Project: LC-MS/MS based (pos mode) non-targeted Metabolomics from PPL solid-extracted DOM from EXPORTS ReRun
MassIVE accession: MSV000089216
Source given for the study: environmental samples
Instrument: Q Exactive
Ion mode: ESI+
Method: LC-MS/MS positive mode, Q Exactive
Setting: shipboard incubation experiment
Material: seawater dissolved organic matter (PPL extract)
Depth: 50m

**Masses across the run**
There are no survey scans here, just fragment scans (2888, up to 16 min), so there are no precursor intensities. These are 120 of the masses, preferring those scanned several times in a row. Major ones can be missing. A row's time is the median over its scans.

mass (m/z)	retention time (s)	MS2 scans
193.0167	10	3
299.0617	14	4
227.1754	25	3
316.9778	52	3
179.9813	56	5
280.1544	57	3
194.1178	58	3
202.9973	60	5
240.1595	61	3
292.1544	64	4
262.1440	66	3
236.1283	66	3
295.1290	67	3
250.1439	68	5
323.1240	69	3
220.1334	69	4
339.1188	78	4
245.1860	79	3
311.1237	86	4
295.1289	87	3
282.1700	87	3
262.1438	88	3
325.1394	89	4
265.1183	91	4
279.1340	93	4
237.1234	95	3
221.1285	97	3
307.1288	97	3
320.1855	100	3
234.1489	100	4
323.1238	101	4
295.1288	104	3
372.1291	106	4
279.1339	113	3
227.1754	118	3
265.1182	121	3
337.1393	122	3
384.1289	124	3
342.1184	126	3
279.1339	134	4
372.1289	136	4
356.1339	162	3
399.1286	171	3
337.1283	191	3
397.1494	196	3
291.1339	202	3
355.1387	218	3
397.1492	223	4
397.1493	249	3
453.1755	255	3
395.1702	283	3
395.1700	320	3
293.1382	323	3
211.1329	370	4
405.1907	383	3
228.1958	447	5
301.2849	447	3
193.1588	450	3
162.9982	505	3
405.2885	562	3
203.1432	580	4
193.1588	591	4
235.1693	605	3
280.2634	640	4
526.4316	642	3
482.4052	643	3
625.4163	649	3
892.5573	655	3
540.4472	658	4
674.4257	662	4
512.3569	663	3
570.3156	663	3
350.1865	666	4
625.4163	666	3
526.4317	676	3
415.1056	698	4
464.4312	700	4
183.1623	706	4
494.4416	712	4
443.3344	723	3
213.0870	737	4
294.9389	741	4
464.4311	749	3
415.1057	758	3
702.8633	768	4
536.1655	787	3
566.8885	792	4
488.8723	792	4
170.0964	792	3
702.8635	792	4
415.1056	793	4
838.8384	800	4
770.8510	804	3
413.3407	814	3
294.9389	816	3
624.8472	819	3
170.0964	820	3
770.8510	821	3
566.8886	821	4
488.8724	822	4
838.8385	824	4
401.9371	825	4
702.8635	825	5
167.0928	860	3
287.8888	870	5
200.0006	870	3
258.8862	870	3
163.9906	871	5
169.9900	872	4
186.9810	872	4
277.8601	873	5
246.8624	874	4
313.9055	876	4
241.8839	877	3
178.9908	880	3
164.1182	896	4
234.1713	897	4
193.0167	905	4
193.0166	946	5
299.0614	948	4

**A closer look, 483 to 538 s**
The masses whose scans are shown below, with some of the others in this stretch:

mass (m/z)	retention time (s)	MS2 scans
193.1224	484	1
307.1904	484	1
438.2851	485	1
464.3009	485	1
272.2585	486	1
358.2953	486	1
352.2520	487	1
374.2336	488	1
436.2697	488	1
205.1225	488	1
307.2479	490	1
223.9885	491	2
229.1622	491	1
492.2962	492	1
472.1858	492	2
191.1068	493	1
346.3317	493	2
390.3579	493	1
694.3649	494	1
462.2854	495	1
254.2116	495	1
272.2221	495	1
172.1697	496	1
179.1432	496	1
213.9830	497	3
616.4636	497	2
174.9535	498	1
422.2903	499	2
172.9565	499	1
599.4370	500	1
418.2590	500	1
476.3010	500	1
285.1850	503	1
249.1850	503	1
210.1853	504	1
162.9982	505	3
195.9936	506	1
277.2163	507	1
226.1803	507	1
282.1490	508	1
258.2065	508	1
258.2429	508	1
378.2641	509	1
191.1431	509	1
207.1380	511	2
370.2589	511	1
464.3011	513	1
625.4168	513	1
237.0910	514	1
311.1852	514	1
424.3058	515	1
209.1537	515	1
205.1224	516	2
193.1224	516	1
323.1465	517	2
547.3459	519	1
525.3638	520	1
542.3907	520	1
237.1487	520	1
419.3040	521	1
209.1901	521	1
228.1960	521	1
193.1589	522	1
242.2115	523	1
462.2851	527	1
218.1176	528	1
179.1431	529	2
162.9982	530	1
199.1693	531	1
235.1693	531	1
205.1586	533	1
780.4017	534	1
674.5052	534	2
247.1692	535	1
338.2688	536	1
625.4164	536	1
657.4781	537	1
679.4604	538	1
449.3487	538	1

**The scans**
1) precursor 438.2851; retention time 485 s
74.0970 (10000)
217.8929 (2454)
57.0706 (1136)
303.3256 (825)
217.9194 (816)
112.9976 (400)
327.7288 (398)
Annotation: Ion formula probably C24H40NO6+. A better scan would help confirm this. Estimated probability 0.84.
Fragment ions: 74.0970 = C4H12N+ | 57.0706 = C4H9+

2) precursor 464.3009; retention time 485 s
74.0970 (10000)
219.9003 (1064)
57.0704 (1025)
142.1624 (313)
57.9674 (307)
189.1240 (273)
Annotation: Ion formula probably C26H42NO6+. Estimated probability 0.52.
Fragment ions: 57.0704 = C4H9+

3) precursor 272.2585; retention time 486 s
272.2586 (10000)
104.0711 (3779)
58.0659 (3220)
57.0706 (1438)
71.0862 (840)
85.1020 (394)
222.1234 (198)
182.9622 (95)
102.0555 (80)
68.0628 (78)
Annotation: Likely 2-(Dodecyldimethylammonio)acetate, CCCCCCCCCCCC[N+](C)(C)CC(=O)[O-] or a close isomer (C16H33NO2, [M+H]+). Estimated probability 0.82. Likely class: Carboxylic acids and derivatives.
Fragment ions: 272.2586 = precursor | 104.0711 = C4H10NO2+ | 85.1020 = C6H13+ | 71.0862 = C5H11+ | 58.0659 = C3H8N+ | 57.0706 = C4H9+

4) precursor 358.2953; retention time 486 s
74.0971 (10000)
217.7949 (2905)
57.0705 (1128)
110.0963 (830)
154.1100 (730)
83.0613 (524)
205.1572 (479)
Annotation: Ion formula probably C20H40NO4+. Estimated probability 0.69.
Fragment ions: 110.0963 = C7H12N+ | 74.0971 = C4H12N+ | 57.0705 = C4H9+

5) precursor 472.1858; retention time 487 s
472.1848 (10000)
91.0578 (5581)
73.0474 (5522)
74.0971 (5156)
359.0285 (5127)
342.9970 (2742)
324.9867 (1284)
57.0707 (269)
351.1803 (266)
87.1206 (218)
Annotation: Reads as metal adduct ion. Estimated probability 0.95.

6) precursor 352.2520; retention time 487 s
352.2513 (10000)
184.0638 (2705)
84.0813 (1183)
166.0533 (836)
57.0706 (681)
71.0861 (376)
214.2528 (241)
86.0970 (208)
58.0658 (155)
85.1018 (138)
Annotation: The ion is C17H38NO4S+. Estimated probability 0.99.
Fragment ions: 352.2513 = precursor | 214.2528 = C14H32N+ | 184.0638 = C5H14NO4S+ | 166.0533 = C5H12NO3S+ | 86.0970 = C5H12N+ | 85.1018 = C6H13+ | 84.0813 = C5H10N+ | 71.0861 = C5H11+ | 58.0658 = C3H8N+ | 57.0706 = C4H9+

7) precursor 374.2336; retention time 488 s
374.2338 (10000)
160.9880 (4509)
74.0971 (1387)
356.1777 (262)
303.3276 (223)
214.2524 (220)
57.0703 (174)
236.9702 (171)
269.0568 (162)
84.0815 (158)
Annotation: [M+Na]+ of C17H37NO4S; a weak lead is dodecyl-(2-hydroxy-3-sulfopropyl)-dimethylazanium, CCCCCCCCCCCC[N+](C)(C)CC(O)CS(=O)(=O)[O-] or something close to it. Estimated probability 0.67.
Fragment ions: 374.2338 = precursor | 160.9880 = C3H6NaO4S+ | 74.0971 = C4H12N+

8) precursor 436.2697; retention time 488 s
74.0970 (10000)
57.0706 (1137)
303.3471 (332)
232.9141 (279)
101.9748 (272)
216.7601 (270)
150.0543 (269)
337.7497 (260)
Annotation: Ion formula probably C24H38NO6+. This ion alone may not settle the call. Estimated probability 0.60.
Fragment ions: 74.0970 = C4H12N+ | 57.0706 = C4H9+

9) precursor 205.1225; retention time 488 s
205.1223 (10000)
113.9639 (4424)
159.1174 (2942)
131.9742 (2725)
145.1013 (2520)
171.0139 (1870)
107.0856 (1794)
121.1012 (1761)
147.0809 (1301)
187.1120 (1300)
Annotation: The ion is C13H17O2+. Estimated probability 1.00.
Fragment ions: 205.1223 = precursor | 187.1120 = C13H15O+ (H2O lost) | 159.1174 = C12H15+ (CH2O2 lost) | 147.0809 = C10H11O+ (C3H6O lost) | 145.1013 = C11H13+ (C2H4O2 lost) | 121.1012 = C9H13+ (C4H4O2 lost) | 107.0856 = C8H11+ (C5H6O2 lost)

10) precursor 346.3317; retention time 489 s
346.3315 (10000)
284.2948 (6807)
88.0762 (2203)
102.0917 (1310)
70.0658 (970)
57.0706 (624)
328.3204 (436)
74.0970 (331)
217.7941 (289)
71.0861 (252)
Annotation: [M+H]+ of C20H43NO3; a weak lead is 2-[2-(2-hydroxyethoxy)ethyl-tetradecylamino]ethanol, CCCCCCCCCCCCCCN(CCO)CCOCCO or something close to it. Estimated probability 0.53.
Fragment ions: 346.3315 = precursor | 284.2948 = C18H38NO+ (C2H6O2 lost) | 102.0917 = C5H12NO+ | 88.0762 = C4H10NO+ | 74.0970 = C4H12N+ | 70.0658 = C4H8N+ | 57.0706 = C4H9+

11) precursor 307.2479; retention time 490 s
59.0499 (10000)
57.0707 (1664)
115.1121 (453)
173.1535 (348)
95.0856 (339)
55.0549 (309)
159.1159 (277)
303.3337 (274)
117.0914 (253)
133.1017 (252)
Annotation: C16H35O5+; most likely C16H34O5 as [M+H]+. No structure assigned. Estimated probability 0.98. Likely class: Organooxygen compounds.
Fragment ions: 115.1121 = C7H15O+ | 59.0499 = C3H7O+ | 57.0707 = C4H9+

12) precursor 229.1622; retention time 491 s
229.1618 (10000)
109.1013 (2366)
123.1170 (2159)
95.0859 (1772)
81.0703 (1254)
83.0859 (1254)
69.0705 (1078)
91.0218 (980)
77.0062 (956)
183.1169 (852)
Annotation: Ion formula probably C13H25OS+. Estimated probability 0.56.
Fragment ions: 229.1618 = precursor | 123.1170 = C9H15+ | 109.1013 = C8H13+ | 95.0859 = C7H11+ | 91.0218 = C3H7OS+ | 83.0859 = C6H11+ | 81.0703 = C6H9+ | 77.0062 = C2H5OS+ | 69.0705 = C5H9+

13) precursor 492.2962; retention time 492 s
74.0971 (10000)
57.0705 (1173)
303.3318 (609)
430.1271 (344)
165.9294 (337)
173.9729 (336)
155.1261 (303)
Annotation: By mass alone: 74.0971 C4H12N+, 57.0705 C4H9+. Tentative formulas, best first: C27H42NO7+, score 0.45.

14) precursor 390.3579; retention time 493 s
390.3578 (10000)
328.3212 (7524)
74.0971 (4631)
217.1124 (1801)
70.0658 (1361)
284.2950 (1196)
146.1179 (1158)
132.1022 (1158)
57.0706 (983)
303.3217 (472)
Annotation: Likely CCCCCCCCCCCCCCN(CCOCCO)CCOCCO or a close isomer (C22H47NO4, [M+H]+). Estimated probability 0.71.
Fragment ions: 390.3578 = precursor | 328.3212 = C20H42NO2+ (C2H6O2 lost) | 284.2950 = C18H38NO+ | 146.1179 = C7H16NO2+ | 132.1022 = C6H14NO2+ | 74.0971 = C4H12N+ | 70.0658 = C4H8N+ | 57.0706 = C4H9+

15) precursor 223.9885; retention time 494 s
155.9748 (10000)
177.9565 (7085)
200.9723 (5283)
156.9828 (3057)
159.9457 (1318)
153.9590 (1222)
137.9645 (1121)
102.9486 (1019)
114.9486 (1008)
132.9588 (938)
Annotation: Reads as inorganic or metal-containing ion. Estimated probability 0.80.

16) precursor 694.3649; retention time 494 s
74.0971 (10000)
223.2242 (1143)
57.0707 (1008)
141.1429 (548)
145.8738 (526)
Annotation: By mass alone: 74.0971 C4H12N+. Tentative formulas, best first: C32H56NO15+, score 0.31.

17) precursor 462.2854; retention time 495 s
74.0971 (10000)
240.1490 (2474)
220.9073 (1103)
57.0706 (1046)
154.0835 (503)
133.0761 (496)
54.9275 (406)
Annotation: Ion formula probably C26H40NO6+. A better scan would help confirm this. Estimated probability 0.73.
Fragment ions: 57.0706 = C4H9+

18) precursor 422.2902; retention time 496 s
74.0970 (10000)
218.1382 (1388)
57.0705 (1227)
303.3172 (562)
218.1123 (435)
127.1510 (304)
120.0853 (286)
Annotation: Ion formula probably C24H40NO5+. A better scan would help confirm this. Estimated probability 0.75.
Fragment ions: 74.0970 = C4H12N+ | 57.0705 = C4H9+

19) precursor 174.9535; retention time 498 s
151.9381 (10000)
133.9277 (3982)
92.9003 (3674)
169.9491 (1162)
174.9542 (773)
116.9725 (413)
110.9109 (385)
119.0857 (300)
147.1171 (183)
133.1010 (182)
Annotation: Reads as inorganic or metal-containing ion. Estimated probability 0.80.

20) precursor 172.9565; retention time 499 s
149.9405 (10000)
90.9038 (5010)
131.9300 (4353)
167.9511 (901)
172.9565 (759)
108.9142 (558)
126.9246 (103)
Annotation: Reads as inorganic or metal-containing ion. Estimated probability 0.80.

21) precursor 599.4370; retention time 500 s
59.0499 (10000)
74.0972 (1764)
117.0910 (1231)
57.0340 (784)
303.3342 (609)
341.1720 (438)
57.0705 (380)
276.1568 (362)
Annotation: Likely PPG (10), CC(O)COC(C)COC(C)COC(C)COC(C)COC(C)COC(C)COC(C)COC(C)COC(C)CO or a close isomer (C30H62O11, [M+H]+). Estimated probability 0.85.
Chance of each structure for C30H62O11 [M+H]+: PPG (10), CC(O)COC(C)COC(C)COC(C)COC(C)COC(C)COC(C)COC(C)COC(C)COC(C)CO, p=45% | CC(O)COC(C)COC(C)COC(C)COC(C)COCC(C)OCC(C)OCC(C)OCC(C)OCC(C)O, p=11% | something else, p=44%
Fragment ions: 117.0910 = C6H13O2+ | 59.0499 = C3H7O+ | 57.0340 = C3H5O+

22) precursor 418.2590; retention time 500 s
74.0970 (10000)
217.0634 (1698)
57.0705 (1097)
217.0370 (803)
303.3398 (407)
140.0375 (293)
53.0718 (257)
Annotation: By mass alone: 74.0970 C4H12N+, 57.0705 C4H9+.

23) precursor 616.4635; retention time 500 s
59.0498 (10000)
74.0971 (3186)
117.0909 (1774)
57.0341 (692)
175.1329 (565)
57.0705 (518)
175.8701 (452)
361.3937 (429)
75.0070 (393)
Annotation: Elutes with scan 21, and the two masses fit one molecule, C30H62O11, as [M+H]+ there and [M+NH4]+ here. So this ion is probably C30H66NO11+.
Fragment ions: 175.1329 = C9H19O3+ | 117.0909 = C6H13O2+ | 59.0498 = C3H7O+ | 57.0705 = C4H9+ | 57.0341 = C3H5O+

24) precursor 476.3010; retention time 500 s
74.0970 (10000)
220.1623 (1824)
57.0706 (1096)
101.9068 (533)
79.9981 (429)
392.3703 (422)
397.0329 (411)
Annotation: Ion formula probably C27H42NO6+. Estimated probability 0.81.
Chance of each structure for C27H38O6 [M+NH4]+: prednisolone tebutate, CC(C)(C)CC(=O)OCC(=O)C1(O)CCC2C3CCC4=CC(=O)C=CC4(C)C3C(O)CC21C, p=12% | something else, p=88%
Fragment ions: 74.0970 = C4H12N+ | 57.0706 = C4H9+

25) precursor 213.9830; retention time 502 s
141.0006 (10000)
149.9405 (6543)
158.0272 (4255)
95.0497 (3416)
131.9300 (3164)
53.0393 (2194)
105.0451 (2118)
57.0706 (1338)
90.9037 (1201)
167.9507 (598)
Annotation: Reads as inorganic or metal-containing ion. A better scan would help confirm this. Estimated probability 0.78.

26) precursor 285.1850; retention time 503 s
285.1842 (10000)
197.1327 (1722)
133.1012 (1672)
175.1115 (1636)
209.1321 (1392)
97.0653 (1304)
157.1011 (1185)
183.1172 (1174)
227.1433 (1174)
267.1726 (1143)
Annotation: The ion is C19H25O2+. Estimated probability 1.00.
Chance of each structure: Androsta-4,6-diene-3,17-dione, CC12CCC3C(C=CC4=CC(=O)CCC43C)C1CCC2=O as [M+H]+, p=25% | 6beta-hydroxyandrost-4-ene-3,17-dione, CC12CCC3C(CC(O)C4=CC(=O)CCC43C)C1CCC2=O as [M+H-H2O]+, p=4% | CC12CCC3C4(C)CCC(=O)C=C4CCC3(O)C1CCC2=O as [M+H-H2O]+, p=3% | something else, p=68%
Fragment ions: 285.1842 = precursor | 227.1433 = C16H19O+ (C3H6O lost) | 197.1327 = C15H17+ (C4H8O2 lost) | 183.1172 = C14H15+ | 175.1115 = C12H15O+ | 157.1011 = C12H13+ | 133.1012 = C10H13+ | 97.0653 = C6H9O+

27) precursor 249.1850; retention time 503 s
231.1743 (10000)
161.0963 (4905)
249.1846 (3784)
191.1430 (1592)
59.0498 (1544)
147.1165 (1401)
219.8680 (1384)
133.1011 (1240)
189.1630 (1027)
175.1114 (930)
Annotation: C16H25O2+; most likely C16H24O2 as [M+H]+. No structure assigned. Estimated probability 0.81.
Fragment ions: 249.1846 = precursor | 231.1743 = C16H23O+ (H2O lost) | 191.1430 = C13H19O+ (C3H6O lost) | 175.1114 = C12H15O+ (C4H10O lost) | 161.0963 = C11H13O+ (C5H12O lost) | 147.1165 = C11H15+ | 133.1011 = C10H13+ | 59.0498 = C3H7O+

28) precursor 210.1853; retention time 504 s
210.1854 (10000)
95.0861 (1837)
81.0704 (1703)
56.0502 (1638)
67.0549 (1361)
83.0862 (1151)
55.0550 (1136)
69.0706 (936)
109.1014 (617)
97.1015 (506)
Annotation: The ion is C13H24NO+. Estimated probability 0.99.
Chance of each structure for C13H25NO2 [M+H-H2O]+: 13-aminotridec-8-enoic acid, NCCCCC=CCCCCCCC(=O)O, p=10% | something else, p=90%
Fragment ions: 210.1854 = precursor | 109.1014 = C8H13+ | 97.1015 = C7H13+ | 95.0861 = C7H11+ | 83.0862 = C6H11+ | 81.0704 = C6H9+ | 69.0706 = C5H9+ | 67.0549 = C5H7+ | 56.0502 = C3H6N+ | 55.0550 = C4H7+

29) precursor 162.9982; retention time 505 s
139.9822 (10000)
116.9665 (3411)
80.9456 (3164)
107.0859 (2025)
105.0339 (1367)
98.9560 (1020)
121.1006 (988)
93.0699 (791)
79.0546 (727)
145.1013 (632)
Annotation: Reads as inorganic or metal-containing ion. A better scan would help confirm this. Estimated probability 0.78.

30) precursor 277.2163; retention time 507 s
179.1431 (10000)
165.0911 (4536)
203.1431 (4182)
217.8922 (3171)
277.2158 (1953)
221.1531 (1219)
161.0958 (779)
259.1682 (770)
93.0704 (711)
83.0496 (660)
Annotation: The ion is C18H29O2+. Estimated probability 0.98.
Fragment ions: 277.2158 = precursor | 203.1431 = C14H19O+ (C4H10O lost) | 179.1431 = C12H19O+ (C6H10O lost) | 165.0911 = C10H13O2+ | 161.0958 = C11H13O+ | 93.0704 = C7H9+ | 83.0496 = C5H7O+

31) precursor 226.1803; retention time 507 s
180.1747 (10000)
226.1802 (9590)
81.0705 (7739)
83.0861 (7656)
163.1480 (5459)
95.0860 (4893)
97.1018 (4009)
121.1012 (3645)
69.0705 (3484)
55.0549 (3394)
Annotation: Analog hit: FA 13:1;O2 | [M+H-H2O]+ | delta -0.9840 | +HN -O. Ion formula C13H24NO2+. Suggests O replaced by NH (such as acid to amide). The scaffold is a hypothesis.
Fragment ions: 226.1802 = precursor | 180.1747 = C12H22N+ (CH2O2 lost) | 163.1480 = C12H19+ (CH5NO2 lost) | 121.1012 = C9H13+ | 97.1018 = C7H13+ | 95.0860 = C7H11+ | 83.0861 = C6H11+ | 81.0705 = C6H9+ | 69.0705 = C5H9+ | 55.0549 = C4H7+

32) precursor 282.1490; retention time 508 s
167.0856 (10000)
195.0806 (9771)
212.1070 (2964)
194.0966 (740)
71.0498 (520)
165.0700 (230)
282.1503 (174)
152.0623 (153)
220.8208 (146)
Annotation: C18H20NO2+; most likely C18H19NO2 as [M+H]+. No structure assigned. Estimated probability 0.97.
Chance of each structure for C18H19NO2 [M+H]+: CCCC(=O)NC(C(=O)c1ccccc1)c1ccccc1 (in silico), p=7% | 2-methyl-N-(2-oxo-1,2-diphenylethyl)propanamide, CC(C)C(=O)NC(C(=O)c1ccccc1)c1ccccc1, p=5% | something else, p=88%
Fragment ions: 282.1503 = precursor | 212.1070 = C14H14NO+ (C4H6O lost) | 195.0806 = C14H11O+ (C4H9NO lost) | 194.0966 = C14H12N+ (C4H8O2 lost) | 167.0856 = C13H11+ | 71.0498 = C4H7O+

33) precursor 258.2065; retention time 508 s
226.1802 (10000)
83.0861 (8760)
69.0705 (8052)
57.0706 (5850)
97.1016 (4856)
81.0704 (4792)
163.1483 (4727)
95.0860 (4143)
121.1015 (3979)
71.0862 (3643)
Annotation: The ion is C14H28NO3+. Estimated probability 1.00.
Fragment ions: 226.1802 = C13H24NO2+ (CH4O lost) | 163.1483 = C12H19+ | 121.1015 = C9H13+ | 97.1016 = C7H13+ | 95.0860 = C7H11+ | 83.0861 = C6H11+ | 81.0704 = C6H9+ | 71.0862 = C5H11+ | 69.0705 = C5H9+ | 57.0706 = C4H9+

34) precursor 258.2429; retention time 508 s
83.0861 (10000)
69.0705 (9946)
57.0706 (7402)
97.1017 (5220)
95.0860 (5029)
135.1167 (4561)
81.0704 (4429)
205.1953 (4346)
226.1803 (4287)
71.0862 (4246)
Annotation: The ion is C15H32NO2+. Estimated probability 0.99. Likely class: Fatty Acyls.
Fragment ions: 205.1953 = C15H25+ (2 H2O + NH3 lost) | 135.1167 = C10H15+ | 97.1017 = C7H13+ | 95.0860 = C7H11+ | 83.0861 = C6H11+ | 81.0704 = C6H9+ | 71.0862 = C5H11+ | 69.0705 = C5H9+ | 57.0706 = C4H9+

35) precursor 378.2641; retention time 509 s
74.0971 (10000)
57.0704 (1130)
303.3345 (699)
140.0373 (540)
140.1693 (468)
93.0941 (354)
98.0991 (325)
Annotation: The ion is C22H36NO4+. Estimated probability 1.00.
Chance of each structure for C22H35NO4 [M+H]+: p-nitrophenyl palmitate, CCCCCCCCCCCCCCCC(=O)Oc1ccc([N+](=O)[O-])cc1, p=8% | pentadecyl 4-nitrobenzoate, CCCCCCCCCCCCCCCOC(=O)c1ccc([N+](=O)[O-])cc1, p=3% | something else, p=89%
Fragment ions: 74.0971 = C4H12N+ | 57.0704 = C4H9+

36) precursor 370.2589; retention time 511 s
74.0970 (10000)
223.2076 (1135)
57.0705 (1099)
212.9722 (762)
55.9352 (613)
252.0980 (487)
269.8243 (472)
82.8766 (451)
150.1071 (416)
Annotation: The ion is C20H36NO5+. Estimated probability 0.99.
Fragment ions: 74.0970 = C4H12N+ | 57.0705 = C4H9+

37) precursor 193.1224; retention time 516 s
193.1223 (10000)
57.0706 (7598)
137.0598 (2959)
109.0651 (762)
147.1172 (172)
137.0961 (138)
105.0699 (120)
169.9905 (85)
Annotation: The ion is C12H17O2+. Estimated probability 1.00. Likely class: Benzene and substituted derivatives.
Fragment ions: 193.1223 = precursor | 137.0598 = C8H9O2+ (C4H8 lost) | 109.0651 = C7H9O+ (C5H8O lost) | 57.0706 = C4H9+

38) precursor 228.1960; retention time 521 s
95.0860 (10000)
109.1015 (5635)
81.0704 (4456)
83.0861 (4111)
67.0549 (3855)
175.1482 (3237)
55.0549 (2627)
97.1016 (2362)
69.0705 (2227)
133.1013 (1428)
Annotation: The ion is C13H26NO2+. Estimated probability 1.00. Likely class: Fatty Acyls.
Fragment ions: 175.1482 = C13H19+ (2 H2O + NH3 lost) | 133.1013 = C10H13+ | 109.1015 = C8H13+ | 97.1016 = C7H13+ | 95.0860 = C7H11+ | 83.0861 = C6H11+ | 81.0704 = C6H9+ | 69.0705 = C5H9+ | 67.0549 = C5H7+ | 55.0549 = C4H7+

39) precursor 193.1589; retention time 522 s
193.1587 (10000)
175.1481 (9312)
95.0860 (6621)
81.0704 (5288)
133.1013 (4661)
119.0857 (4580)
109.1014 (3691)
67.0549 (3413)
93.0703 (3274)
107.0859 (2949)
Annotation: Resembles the [M+H-2H2O]+ spectrum of 12-Hydroxy lauric acid (O=C(O)CCCCCCCCCCCO, m/z 181.1587); the precursor differs by +C. That gives C13H21O+.
Fragment ions: 193.1587 = precursor | 175.1481 = C13H19+ (H2O lost) | 133.1013 = C10H13+ (C3H8O lost) | 119.0857 = C9H11+ (C4H10O lost) | 109.1014 = C8H13+ (C5H8O lost) | 107.0859 = C8H11+ (C5H10O lost) | 95.0860 = C7H11+ (C6H10O lost) | 93.0703 = C7H9+ | 81.0704 = C6H9+ | 67.0549 = C5H7+

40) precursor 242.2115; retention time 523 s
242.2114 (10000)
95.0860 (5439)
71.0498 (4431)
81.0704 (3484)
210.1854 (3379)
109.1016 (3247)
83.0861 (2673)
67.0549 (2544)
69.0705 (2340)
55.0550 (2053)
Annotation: The ion is C14H28NO2+. Estimated probability 1.00.
Fragment ions: 242.2114 = precursor | 210.1854 = C13H24NO+ (CH4O lost) | 109.1016 = C8H13+ | 95.0860 = C7H11+ | 83.0861 = C6H11+ | 81.0704 = C6H9+ | 71.0498 = C4H7O+ | 69.0705 = C5H9+ | 67.0549 = C5H7+ | 55.0550 = C4H7+

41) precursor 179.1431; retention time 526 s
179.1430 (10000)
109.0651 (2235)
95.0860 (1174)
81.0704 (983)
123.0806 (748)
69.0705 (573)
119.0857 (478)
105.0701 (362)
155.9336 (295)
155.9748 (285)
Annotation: C12H19O+; most likely C12H18O as [M+H]+. No structure assigned. Estimated probability 0.84.
Fragment ions: 179.1430 = precursor | 123.0806 = C8H11O+ (C4H8 lost) | 119.0857 = C9H11+ (C3H8O lost) | 109.0651 = C7H9O+ (C5H10 lost) | 105.0701 = C8H9+ (C4H10O lost) | 95.0860 = C7H11+ (C5H8O lost) | 81.0704 = C6H9+ (C6H10O lost) | 69.0705 = C5H9+

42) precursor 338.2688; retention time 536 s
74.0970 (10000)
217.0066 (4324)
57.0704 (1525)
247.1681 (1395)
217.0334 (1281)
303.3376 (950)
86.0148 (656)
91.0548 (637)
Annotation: The ion is C20H36NO3+. Estimated probability 0.99.
Fragment ions: 91.0548 = C7H7+ | 74.0970 = C4H12N+ | 57.0704 = C4H9+

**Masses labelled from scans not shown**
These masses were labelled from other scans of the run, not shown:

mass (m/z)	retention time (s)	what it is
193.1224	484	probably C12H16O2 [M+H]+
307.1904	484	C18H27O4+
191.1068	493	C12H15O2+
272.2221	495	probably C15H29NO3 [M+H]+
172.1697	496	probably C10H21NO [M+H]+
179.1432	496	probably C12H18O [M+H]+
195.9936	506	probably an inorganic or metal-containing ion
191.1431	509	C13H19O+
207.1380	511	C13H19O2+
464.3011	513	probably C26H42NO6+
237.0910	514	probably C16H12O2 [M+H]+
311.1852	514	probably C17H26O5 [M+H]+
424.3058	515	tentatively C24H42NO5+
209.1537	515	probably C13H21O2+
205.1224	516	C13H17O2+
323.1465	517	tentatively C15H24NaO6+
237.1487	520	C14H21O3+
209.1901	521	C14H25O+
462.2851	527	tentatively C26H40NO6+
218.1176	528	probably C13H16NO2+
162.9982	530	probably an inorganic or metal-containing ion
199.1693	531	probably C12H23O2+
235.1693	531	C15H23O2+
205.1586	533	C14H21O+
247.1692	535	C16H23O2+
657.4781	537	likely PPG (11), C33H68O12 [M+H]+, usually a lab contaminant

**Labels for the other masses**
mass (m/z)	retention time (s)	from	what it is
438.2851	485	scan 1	tentatively C24H40NO6+
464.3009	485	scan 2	tentatively C26H42NO6+
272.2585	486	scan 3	likely 2-(Dodecyldimethylammonio)acetate or an isomer, C16H33NO2 [M+H]+, usually a lab contaminant
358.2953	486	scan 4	tentatively C20H40NO4+
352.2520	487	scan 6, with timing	probably [M+H]+ of the molecule that gives 374.2336 (C17H37NO4S), usually a lab contaminant
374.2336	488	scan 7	tentatively dodecyl-(2-hydroxy-3-sulfopropyl)-dimethylazanium or an isomer, C17H37NO4S [M+Na]+, usually a lab contaminant
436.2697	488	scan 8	tentatively C24H38NO6+
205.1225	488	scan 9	C13H17O2+
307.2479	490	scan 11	probably C16H34O5 [M+H]+
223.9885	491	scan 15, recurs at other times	probably an inorganic or metal-containing ion (perhaps background, or a peak's tail)
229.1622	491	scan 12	tentatively C13H25OS+
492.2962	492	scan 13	unknown
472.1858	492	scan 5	probably a metal adduct ion
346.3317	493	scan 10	tentatively 2-[2-(2-hydroxyethoxy)ethyl-tetradecylamino]ethanol or an isomer, C20H43NO3 [M+H]+, usually a lab contaminant
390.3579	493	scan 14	likely CCCCCCCCCCCCCCN(CCOCCO)CCOCCO or an isomer, C22H47NO4 [M+H]+, usually a lab contaminant
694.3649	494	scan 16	unknown
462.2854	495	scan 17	tentatively C26H40NO6+
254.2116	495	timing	probably [M+H-H2O]+ of the molecule that gives 272.2221 (C15H29NO3)
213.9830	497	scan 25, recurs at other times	probably an inorganic or metal-containing ion (perhaps background, or a peak's tail)
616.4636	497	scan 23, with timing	probably [M+NH4]+ of the molecule that gives 599.4370 (likely PPG (10) or an isomer), usually a lab contaminant
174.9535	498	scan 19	probably an inorganic or metal-containing ion
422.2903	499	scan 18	tentatively C24H40NO5+
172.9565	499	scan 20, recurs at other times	probably an inorganic or metal-containing ion (perhaps background, or a peak's tail)
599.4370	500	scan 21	likely PPG (10) or an isomer, C30H62O11 [M+H]+, usually a lab contaminant
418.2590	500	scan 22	unknown
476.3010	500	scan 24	tentatively C27H42NO6+
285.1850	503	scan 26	C19H25O2+
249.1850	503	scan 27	probably C16H24O2 [M+H]+
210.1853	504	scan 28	C13H24NO+
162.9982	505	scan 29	probably an inorganic or metal-containing ion
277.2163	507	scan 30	C18H29O2+
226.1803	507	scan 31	C13H24NO2+
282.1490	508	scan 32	probably C18H19NO2 [M+H]+
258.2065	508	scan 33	C14H28NO3+
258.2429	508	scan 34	C15H32NO2+
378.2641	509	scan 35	C22H36NO4+
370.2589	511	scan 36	C20H36NO5+
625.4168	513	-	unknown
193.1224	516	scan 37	C12H17O2+
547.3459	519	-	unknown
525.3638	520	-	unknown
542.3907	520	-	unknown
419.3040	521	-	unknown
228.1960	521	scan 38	C13H26NO2+
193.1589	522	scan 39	C13H21O+
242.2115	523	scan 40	C14H28NO2+
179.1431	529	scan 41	probably C12H18O [M+H]+
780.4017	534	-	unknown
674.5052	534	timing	probably [M+NH4]+ of the molecule that gives 657.4781 (likely PPG (11)), usually a lab contaminant
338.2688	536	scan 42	C20H36NO3+
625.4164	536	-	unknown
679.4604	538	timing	probably [M+Na]+ of the molecule that gives 657.4781 (likely PPG (11)), usually a lab contaminant
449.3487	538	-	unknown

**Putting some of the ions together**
- At 488 s, 2 masses probably come from one molecule, tentatively dodecyl-(2-hydroxy-3-sulfopropyl)-dimethylazanium or an isomer (C17H37NO4S), usually a lab contaminant: 374.2336 [M+Na]+ and 352.2520 [M+H]+.
- At 495 s, 2 masses probably come from one molecule, C15H29NO3: 272.2221 [M+H]+ and 254.2116 [M+H-H2O]+.
- At 500 s, 2 masses probably come from one molecule, likely PPG (10) or an isomer (C30H62O11), usually a lab contaminant: 599.4370 [M+H]+ and 616.4636 [M+NH4]+.
- At 537 s, 3 masses probably come from one molecule, likely PPG (11) (C33H68O12), usually a lab contaminant: 657.4781 [M+H]+, 679.4604 [M+Na]+ and 674.5052 [M+NH4]+.